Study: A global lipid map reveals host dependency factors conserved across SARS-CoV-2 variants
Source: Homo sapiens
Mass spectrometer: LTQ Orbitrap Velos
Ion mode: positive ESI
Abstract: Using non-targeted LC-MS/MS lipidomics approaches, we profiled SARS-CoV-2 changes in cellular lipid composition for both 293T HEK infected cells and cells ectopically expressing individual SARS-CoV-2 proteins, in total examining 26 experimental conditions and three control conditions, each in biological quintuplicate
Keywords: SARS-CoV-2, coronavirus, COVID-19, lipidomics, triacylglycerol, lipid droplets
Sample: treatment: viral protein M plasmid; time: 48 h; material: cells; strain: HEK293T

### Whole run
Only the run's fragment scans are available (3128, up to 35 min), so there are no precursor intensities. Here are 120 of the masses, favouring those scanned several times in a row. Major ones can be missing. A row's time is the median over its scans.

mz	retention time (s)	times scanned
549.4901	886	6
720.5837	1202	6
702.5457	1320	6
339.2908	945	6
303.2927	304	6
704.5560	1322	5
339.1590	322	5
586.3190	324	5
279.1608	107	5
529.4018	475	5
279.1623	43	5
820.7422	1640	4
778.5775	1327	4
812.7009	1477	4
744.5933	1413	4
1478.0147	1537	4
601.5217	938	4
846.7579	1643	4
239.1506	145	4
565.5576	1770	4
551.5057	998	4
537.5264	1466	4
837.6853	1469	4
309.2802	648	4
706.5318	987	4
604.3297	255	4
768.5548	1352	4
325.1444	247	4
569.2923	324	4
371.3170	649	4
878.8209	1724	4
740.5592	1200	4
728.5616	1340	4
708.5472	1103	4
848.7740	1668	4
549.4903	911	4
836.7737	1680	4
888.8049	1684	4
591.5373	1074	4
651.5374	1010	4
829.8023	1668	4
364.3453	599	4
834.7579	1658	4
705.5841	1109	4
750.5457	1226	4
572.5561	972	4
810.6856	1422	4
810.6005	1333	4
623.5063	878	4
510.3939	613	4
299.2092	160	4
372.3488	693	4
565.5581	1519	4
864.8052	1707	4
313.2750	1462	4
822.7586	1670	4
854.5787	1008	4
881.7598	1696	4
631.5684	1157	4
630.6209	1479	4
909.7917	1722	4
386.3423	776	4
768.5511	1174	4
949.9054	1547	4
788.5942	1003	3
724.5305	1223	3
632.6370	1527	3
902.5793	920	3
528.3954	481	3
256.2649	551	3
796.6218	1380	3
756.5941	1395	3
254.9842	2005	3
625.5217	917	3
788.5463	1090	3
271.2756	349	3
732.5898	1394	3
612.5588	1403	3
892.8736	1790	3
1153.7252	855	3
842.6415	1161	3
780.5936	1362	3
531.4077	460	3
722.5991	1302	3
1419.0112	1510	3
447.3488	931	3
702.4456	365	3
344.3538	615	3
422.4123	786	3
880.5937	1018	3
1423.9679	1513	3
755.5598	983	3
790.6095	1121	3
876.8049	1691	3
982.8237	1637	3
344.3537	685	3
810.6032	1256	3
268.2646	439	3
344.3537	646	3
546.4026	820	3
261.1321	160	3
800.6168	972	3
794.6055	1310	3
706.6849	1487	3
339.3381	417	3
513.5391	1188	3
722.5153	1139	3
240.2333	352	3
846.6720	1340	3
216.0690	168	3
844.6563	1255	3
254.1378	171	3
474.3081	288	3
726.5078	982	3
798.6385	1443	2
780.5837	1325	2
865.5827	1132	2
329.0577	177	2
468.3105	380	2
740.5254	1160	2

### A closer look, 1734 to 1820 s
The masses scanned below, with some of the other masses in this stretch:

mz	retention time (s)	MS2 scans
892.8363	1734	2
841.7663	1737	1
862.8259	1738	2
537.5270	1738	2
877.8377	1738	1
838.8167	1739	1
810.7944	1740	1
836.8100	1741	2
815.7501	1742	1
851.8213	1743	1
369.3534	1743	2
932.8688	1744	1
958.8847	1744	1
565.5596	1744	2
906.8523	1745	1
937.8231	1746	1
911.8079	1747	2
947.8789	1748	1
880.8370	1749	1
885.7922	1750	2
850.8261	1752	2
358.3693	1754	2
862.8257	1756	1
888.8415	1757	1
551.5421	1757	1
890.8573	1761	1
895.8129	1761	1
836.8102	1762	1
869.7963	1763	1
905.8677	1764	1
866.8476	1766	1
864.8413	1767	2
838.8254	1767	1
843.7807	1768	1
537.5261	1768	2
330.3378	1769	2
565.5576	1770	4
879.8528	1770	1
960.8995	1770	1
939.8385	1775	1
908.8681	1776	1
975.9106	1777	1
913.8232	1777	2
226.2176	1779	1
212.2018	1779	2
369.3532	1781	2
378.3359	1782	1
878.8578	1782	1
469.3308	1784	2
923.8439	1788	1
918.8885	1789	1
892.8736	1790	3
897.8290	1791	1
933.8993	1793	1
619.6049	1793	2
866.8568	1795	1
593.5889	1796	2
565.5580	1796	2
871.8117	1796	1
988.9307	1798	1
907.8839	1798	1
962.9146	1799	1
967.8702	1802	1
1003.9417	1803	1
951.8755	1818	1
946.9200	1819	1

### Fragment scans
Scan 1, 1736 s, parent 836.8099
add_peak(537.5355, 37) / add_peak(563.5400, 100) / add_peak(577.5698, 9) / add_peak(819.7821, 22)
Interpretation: Ion formula C53H106NO5+; adduct and structure open.

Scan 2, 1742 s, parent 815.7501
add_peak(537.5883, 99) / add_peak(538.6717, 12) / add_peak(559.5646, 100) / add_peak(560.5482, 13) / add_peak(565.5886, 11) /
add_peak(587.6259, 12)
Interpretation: Ion formula probably C51H100NaO5+. This ion alone may not settle the call.

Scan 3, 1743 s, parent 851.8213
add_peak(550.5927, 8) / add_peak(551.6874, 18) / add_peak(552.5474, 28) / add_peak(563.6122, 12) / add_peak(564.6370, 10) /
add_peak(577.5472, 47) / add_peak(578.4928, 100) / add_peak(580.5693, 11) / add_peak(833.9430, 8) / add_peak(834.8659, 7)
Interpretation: Ion formula probably C53H107N2O5+. This scan alone may not settle the call.

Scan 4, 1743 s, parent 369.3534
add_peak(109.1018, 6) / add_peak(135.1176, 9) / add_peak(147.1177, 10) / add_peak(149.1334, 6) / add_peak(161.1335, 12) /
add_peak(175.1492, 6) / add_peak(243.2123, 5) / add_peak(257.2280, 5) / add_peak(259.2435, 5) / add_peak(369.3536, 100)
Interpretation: Ion formula C27H45+; adduct and structure open.
Assigned peaks:
109.1018 = C8H13+
135.1176 = C10H15+
147.1177 = C11H15+
149.1334 = C11H17+
161.1335 = C12H17+
175.1492 = C13H19+ loss of C14H26
243.2123 = C18H27+ loss of C9H18
257.2280 = C19H29+ loss of C8H16
259.2435 = C19H31+ loss of C8H14
369.3536 = precursor

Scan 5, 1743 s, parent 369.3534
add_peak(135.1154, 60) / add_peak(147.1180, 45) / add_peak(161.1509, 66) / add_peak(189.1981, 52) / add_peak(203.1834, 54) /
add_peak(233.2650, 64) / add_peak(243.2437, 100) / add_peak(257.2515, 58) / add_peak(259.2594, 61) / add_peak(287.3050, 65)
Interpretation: Ion formula C27H45+; adduct and structure open. This scan alone may not settle the call. Much of the strong signal is not assigned to this ion.

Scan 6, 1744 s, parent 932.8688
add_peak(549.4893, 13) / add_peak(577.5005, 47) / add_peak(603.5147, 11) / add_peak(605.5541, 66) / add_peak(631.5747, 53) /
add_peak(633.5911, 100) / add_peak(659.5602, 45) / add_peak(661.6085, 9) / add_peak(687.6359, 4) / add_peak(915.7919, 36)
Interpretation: Ion formula C59H114NO6+; adduct and structure open.

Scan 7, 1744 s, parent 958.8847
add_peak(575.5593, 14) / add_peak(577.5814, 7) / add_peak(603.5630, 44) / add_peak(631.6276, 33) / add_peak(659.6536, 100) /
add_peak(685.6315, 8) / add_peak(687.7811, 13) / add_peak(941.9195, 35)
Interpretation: Ion formula probably C61H116NO6+.

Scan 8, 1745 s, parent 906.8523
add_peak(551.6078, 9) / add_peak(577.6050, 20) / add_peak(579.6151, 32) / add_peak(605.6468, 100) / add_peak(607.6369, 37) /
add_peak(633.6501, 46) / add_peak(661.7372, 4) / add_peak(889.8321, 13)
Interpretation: Ion formula C57H112NO6+; adduct and structure open. This scan alone may not settle the call.

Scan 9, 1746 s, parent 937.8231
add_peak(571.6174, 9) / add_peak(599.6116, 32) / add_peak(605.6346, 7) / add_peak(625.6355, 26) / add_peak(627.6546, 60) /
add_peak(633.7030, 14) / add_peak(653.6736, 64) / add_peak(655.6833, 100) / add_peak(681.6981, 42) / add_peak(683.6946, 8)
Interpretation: Ion formula C59H110NaO6+; adduct and structure open. This scan alone may not settle the call.

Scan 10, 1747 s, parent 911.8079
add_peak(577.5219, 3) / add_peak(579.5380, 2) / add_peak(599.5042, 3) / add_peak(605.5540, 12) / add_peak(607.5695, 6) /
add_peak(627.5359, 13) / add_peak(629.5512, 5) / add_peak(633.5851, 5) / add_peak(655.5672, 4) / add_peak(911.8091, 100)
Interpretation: Ion C57H108NaO6+, likely [M+Na]+ of C57H108O6; structure open.
Assigned peaks:
577.5219 = C37H69O4+
579.5380 = C37H71O4+
599.5042 = C37H68NaO4+
605.5540 = C39H73O4+
607.5695 = C39H75O4+
627.5359 = C39H72NaO4+
633.5851 = C41H77O4+
655.5672 = C41H76NaO4+
911.8091 = precursor

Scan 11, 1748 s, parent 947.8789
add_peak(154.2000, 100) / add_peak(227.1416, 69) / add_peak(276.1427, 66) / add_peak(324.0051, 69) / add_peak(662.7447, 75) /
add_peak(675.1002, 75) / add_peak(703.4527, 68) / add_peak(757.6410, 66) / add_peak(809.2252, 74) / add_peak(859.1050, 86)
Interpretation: Ion formula probably C59H115N2O6+. This ion alone may not settle the call.

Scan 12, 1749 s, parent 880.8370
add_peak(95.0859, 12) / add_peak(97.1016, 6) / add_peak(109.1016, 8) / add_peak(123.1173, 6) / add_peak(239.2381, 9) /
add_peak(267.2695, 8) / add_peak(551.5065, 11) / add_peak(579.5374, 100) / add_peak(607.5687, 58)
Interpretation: Lipid: TG 52:0 (C55H106O6, [M+NH4]+).
Assigned peaks:
95.0859 = C7H11+
97.1016 = C7H13+
109.1016 = C8H13+
123.1173 = C9H15+
239.2381 = C16H31O+
267.2695 = C18H35O+
551.5065 = C35H67O4+
579.5374 = C37H71O4+
607.5687 = C39H75O4+

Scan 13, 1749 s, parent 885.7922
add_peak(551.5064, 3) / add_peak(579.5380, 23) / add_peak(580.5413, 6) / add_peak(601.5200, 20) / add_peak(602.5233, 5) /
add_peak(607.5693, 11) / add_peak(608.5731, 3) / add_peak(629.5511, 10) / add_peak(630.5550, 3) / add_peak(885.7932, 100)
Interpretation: Comes out with scan 12, and the two masses fit one molecule, C55H106O6, as [M+NH4]+ there and [M+Na]+ here. That would make the ion C55H106NaO6+.
Assigned peaks:
551.5064 = C35H67O4+
579.5380 = C37H71O4+
601.5200 = C37H70NaO4+
607.5693 = C39H75O4+
629.5511 = C39H74NaO4+
885.7932 = precursor

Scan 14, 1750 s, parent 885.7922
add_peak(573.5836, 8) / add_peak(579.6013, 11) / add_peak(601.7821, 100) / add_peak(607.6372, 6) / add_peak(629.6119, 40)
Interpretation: Comes out with scan 12, and the two masses fit one molecule, C55H106O6, as [M+NH4]+ there and [M+Na]+ here. So this ion is probably C55H106NaO6+.

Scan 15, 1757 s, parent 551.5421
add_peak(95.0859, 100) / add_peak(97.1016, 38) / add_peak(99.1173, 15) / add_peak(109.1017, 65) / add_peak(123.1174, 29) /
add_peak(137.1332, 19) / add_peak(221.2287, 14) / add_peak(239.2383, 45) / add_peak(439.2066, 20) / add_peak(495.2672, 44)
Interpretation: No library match. Formula candidates: C36H71O3+, score 0.83. Top candidate: [M+H]+ of C36H70O3. If C36H71O3+: peaks explained: 239.2383 C16H31O+, 137.1332 C10H17+, 123.1174 C9H15+, 109.1017 C8H13+, 99.1173 C7H15+, 97.1016 C7H13+, 95.0859 C7H11+.

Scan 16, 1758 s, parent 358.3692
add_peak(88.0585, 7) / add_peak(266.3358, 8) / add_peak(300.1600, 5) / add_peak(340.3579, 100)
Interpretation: Ion formula C22H48NO2+; adduct and structure open.
Assigned peaks:
340.3579 = C22H46NO+ loss of H2O

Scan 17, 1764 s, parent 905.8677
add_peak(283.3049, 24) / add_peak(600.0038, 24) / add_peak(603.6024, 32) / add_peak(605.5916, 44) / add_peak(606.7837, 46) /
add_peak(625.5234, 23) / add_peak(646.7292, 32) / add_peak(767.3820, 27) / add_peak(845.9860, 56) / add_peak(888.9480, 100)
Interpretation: Ion formula probably C57H113N2O5+. This ion alone may not settle the call.

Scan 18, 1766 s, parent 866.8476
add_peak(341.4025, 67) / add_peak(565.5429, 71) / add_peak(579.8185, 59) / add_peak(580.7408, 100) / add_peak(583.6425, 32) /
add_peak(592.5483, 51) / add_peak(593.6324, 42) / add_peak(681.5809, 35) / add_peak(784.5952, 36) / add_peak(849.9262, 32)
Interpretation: Ion formula probably C55H110NO5+. The selected precursor is its M+2 isotope peak.

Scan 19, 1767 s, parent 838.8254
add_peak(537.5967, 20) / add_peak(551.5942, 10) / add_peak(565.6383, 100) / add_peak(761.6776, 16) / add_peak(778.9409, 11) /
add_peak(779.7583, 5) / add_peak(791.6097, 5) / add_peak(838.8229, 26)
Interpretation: Ion formula probably C53H108NO5+. This scan alone may not settle the call.

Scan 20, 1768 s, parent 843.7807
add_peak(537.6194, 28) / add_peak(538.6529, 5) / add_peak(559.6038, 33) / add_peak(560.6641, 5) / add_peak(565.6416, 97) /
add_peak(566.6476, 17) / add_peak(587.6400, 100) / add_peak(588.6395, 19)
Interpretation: Ion formula probably C53H104NaO5+. This ion alone may not settle the call.

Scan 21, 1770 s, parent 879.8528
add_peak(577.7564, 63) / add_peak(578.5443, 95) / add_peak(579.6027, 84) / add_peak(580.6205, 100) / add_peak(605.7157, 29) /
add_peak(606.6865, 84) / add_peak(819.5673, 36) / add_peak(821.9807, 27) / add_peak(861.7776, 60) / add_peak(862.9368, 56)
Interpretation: Ion formula probably C55H111N2O5+. This ion alone may not settle the call.

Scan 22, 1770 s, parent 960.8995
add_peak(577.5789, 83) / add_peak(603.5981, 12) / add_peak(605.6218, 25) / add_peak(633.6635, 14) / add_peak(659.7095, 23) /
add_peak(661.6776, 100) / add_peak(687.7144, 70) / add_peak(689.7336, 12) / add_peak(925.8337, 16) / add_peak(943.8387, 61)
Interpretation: Ion formula probably C61H118NO6+.

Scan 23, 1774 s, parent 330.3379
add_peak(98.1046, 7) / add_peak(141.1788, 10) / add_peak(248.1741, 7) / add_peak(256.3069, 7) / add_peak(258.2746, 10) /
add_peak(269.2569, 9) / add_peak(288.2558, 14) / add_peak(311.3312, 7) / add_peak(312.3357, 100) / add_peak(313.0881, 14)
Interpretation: Ion formula probably C20H44NO2+. Much of the strong signal is not assigned to this ion.

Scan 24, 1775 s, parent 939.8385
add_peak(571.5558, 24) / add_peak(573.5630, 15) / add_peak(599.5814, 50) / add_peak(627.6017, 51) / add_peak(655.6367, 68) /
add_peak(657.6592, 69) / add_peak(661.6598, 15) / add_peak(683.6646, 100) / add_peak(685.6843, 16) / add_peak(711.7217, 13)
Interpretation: Ion formula probably C59H112NaO6+. This scan alone may not settle the call.

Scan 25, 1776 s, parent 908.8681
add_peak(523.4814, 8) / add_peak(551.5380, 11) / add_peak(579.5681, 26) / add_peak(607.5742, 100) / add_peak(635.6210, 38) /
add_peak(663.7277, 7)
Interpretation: Ion formula C57H114NO6+; adduct and structure open. This scan alone may not settle the call.

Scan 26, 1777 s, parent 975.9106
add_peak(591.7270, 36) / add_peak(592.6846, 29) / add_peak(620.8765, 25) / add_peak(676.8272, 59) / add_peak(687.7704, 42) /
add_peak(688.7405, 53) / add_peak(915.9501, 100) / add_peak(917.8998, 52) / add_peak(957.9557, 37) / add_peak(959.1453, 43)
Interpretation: Ion formula probably C61H119N2O6+. This ion alone may not settle the call.

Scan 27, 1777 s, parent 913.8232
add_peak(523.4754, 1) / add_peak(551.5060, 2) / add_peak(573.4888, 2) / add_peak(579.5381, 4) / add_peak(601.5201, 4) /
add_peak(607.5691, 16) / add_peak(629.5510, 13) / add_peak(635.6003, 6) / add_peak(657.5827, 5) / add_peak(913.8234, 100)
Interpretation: Ion C57H110NaO6+, likely [M+Na]+ of C57H110O6; structure open.
Assigned peaks:
523.4754 = C33H63O4+
551.5060 = C35H67O4+
573.4888 = C35H66NaO4+
579.5381 = C37H71O4+
601.5201 = C37H70NaO4+
607.5691 = C39H75O4+
629.5510 = C39H74NaO4+
635.6003 = C41H79O4+
657.5827 = C41H78NaO4+
913.8234 = precursor

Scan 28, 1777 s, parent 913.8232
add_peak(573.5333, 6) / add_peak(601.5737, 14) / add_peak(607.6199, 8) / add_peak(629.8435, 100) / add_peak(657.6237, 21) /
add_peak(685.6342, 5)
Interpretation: Ion formula C57H110NaO6+; adduct and structure open. This scan alone may not settle the call. Much of the strong signal is not assigned to this ion.

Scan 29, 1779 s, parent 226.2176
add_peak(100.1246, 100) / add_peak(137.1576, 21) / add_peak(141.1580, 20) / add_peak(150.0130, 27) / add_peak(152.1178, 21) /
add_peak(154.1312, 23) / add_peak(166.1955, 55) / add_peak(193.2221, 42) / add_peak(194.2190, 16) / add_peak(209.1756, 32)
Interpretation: Ion formula probably C14H28NO+. Much of the strong signal is not assigned to this ion.

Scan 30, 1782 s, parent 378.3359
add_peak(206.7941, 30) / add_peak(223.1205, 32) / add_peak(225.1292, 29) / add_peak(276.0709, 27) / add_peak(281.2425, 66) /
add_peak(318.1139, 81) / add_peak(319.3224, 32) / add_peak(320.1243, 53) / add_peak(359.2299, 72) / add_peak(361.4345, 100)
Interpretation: Ion formula C22H45NNaO2+; adduct and structure open. This ion alone may not settle the call. Much of the strong signal is not assigned to this ion.

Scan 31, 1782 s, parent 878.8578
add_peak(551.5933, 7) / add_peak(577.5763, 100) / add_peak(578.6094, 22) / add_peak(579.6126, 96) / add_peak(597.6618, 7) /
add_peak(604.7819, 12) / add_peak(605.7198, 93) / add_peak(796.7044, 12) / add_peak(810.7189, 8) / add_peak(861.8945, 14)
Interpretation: Ion formula C56H112NO5+; adduct and structure open. This scan alone may not settle the call.

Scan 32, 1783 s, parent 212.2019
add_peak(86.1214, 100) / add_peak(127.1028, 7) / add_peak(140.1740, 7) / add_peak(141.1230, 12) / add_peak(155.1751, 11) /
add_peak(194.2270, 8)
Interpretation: Ion formula probably C13H26NO+. This scan alone may not settle the call. Much of the strong signal is not assigned to this ion.

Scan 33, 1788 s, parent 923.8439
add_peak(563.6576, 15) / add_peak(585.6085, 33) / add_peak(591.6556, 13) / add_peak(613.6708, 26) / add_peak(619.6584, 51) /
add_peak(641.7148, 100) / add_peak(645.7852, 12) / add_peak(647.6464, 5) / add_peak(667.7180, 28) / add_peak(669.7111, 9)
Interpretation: Ion formula probably C59H112NaO5+. This ion alone may not settle the call.

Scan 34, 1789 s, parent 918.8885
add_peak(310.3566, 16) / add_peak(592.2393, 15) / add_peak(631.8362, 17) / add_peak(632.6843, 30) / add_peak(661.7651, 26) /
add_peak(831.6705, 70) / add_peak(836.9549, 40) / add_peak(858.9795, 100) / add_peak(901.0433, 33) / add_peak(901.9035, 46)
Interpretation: Ion formula probably C59H116NO5+. This scan alone may not settle the call.

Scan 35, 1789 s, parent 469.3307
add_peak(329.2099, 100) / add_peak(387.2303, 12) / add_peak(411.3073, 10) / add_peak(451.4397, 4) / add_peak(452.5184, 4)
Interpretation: Ion formula probably C28H46NaO4+.
Assigned peaks:
329.2099 = C19H30NaO3+ loss of C9H16O

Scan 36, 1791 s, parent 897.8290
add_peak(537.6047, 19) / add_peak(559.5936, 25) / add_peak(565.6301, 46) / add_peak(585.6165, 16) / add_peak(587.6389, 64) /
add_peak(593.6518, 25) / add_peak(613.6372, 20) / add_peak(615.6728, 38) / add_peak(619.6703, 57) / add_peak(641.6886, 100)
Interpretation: Ion formula probably C57H110NaO5+. This ion alone may not settle the call.

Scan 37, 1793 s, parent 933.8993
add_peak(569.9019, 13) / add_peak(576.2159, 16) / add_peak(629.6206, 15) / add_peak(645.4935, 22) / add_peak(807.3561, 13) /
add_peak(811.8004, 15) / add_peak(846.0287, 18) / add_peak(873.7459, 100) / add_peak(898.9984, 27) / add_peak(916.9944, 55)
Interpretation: Ion formula probably C59H117N2O5+. This ion alone may not settle the call.

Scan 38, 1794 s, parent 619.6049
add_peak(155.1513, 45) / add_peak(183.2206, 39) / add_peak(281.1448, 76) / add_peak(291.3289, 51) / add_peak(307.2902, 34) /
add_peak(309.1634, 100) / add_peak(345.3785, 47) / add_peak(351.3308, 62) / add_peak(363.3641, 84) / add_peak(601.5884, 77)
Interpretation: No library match. No confident formula.

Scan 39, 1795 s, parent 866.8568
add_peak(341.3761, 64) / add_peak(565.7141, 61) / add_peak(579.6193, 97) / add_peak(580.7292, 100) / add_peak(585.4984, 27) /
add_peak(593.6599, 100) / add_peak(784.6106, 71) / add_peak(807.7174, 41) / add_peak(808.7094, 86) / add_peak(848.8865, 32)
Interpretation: Ion formula probably C55H112NO5+.

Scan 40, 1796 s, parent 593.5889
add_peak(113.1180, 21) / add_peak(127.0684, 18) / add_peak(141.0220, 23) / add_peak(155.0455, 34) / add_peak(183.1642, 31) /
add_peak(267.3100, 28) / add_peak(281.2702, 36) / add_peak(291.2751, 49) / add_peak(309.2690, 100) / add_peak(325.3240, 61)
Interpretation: Ion formula probably C39H77O3+. This scan alone may not settle the call. Much of the strong signal is not assigned to this ion.

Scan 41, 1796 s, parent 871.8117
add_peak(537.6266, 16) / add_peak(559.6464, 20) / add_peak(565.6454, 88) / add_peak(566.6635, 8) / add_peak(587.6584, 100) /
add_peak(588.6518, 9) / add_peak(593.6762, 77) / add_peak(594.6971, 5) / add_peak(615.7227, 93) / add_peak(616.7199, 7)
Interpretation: Ion formula probably C55H108NaO5+. This ion alone may not settle the call.

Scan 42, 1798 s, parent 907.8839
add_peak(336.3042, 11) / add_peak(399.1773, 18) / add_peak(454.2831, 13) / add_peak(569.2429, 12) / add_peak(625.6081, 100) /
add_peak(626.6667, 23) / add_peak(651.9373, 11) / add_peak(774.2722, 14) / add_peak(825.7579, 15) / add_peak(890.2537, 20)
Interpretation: Ion formula probably C57H115N2O5+. This ion alone may not settle the call.

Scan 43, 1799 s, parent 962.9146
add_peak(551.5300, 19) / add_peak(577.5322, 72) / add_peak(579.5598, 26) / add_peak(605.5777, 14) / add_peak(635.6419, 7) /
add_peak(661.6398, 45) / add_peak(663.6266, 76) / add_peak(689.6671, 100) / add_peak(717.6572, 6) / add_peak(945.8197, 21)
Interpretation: Ion formula C61H120NO6+; adduct and structure open.

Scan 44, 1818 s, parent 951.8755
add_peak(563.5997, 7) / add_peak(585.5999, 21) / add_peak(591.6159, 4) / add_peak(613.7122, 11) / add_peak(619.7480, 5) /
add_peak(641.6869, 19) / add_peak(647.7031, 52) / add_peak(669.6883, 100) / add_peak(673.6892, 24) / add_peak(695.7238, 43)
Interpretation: Ion formula probably C61H116NaO5+. This ion alone may not settle the call.

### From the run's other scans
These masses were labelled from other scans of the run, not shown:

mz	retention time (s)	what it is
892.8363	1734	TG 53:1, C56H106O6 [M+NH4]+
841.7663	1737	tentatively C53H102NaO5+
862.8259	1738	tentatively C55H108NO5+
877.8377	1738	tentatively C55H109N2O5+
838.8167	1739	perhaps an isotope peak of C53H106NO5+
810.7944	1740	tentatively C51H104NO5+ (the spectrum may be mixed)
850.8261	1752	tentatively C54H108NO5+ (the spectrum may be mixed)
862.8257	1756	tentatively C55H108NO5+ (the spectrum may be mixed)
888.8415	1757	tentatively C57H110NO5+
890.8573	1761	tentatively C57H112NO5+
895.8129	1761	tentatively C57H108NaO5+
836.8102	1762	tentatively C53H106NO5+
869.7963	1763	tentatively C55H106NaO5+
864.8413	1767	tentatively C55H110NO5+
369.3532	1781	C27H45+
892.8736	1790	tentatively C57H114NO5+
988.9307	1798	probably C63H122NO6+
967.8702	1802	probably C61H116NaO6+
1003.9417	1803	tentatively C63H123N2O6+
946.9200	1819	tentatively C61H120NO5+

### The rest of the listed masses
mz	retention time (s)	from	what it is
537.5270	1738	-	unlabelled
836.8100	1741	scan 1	probably C53H106NO5+
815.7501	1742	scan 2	tentatively C51H100NaO5+
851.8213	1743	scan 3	tentatively C53H107N2O5+
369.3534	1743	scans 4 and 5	C27H45+
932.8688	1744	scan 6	probably C59H114NO6+
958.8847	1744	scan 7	tentatively C61H116NO6+
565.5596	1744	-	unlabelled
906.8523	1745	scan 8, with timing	probably [M+NH4]+ of the molecule that gives 911.8079 (C57H108O6)
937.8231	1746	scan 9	probably C59H110NaO6+
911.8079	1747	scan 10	probably C57H108O6 [M+Na]+
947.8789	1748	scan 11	tentatively C59H115N2O6+
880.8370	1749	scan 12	TG 52:0, C55H106O6 [M+NH4]+
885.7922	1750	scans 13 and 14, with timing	probably [M+Na]+ of the molecule that gives 880.8370 (TG 52:0)
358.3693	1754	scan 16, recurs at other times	C22H48NO2+ (perhaps background, or a peak's tail)
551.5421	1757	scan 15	unlabelled
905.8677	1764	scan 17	tentatively C57H113N2O5+
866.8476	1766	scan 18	perhaps an isotope peak of C55H110NO5+
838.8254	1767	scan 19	tentatively C53H108NO5+
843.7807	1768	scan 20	tentatively C53H104NaO5+
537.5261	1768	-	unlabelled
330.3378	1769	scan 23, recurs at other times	tentatively C20H44NO2+ (the spectrum may be mixed) (perhaps background, or a peak's tail)
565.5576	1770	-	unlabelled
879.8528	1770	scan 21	tentatively C55H111N2O5+
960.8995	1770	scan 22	tentatively C61H118NO6+
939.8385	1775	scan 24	tentatively C59H112NaO6+
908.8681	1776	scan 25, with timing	probably [M+NH4]+ of the molecule that gives 913.8232 (C57H110O6)
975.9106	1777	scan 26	tentatively C61H119N2O6+
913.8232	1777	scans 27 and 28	probably C57H110O6 [M+Na]+
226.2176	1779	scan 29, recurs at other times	tentatively C14H28NO+ (the spectrum may be mixed) (perhaps background, or a peak's tail)
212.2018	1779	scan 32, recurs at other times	tentatively C13H26NO+ (the spectrum may be mixed) (perhaps background, or a peak's tail)
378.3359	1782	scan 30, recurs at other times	probably C22H45NNaO2+ (the spectrum may be mixed) (perhaps background, or a peak's tail)
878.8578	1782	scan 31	probably C56H112NO5+
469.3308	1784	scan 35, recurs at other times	tentatively C28H46NaO4+ (perhaps background, or a peak's tail)
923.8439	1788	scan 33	tentatively C59H112NaO5+
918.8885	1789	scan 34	tentatively C59H116NO5+
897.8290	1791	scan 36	tentatively C57H110NaO5+
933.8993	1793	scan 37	tentatively C59H117N2O5+
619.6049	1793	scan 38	unlabelled
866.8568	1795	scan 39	tentatively C55H112NO5+
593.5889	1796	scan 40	tentatively C39H77O3+ (the spectrum may be mixed)
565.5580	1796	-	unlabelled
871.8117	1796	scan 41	tentatively C55H108NaO5+
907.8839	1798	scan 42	tentatively C57H115N2O5+
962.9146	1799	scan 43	probably C61H120NO6+
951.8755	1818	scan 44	tentatively C61H116NaO5+

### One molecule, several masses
- At 1747 s, 2 masses probably come from one molecule, C57H108O6: 911.8079 [M+Na]+ and 906.8523 [M+NH4]+.
- At 1749 s, 2 masses probably come from one molecule, TG 52:0 (C55H106O6): 880.8370 [M+NH4]+ and 885.7922 [M+Na]+.
- At 1777 s, 2 masses probably come from one molecule, C57H110O6: 913.8232 [M+Na]+ and 908.8681 [M+NH4]+.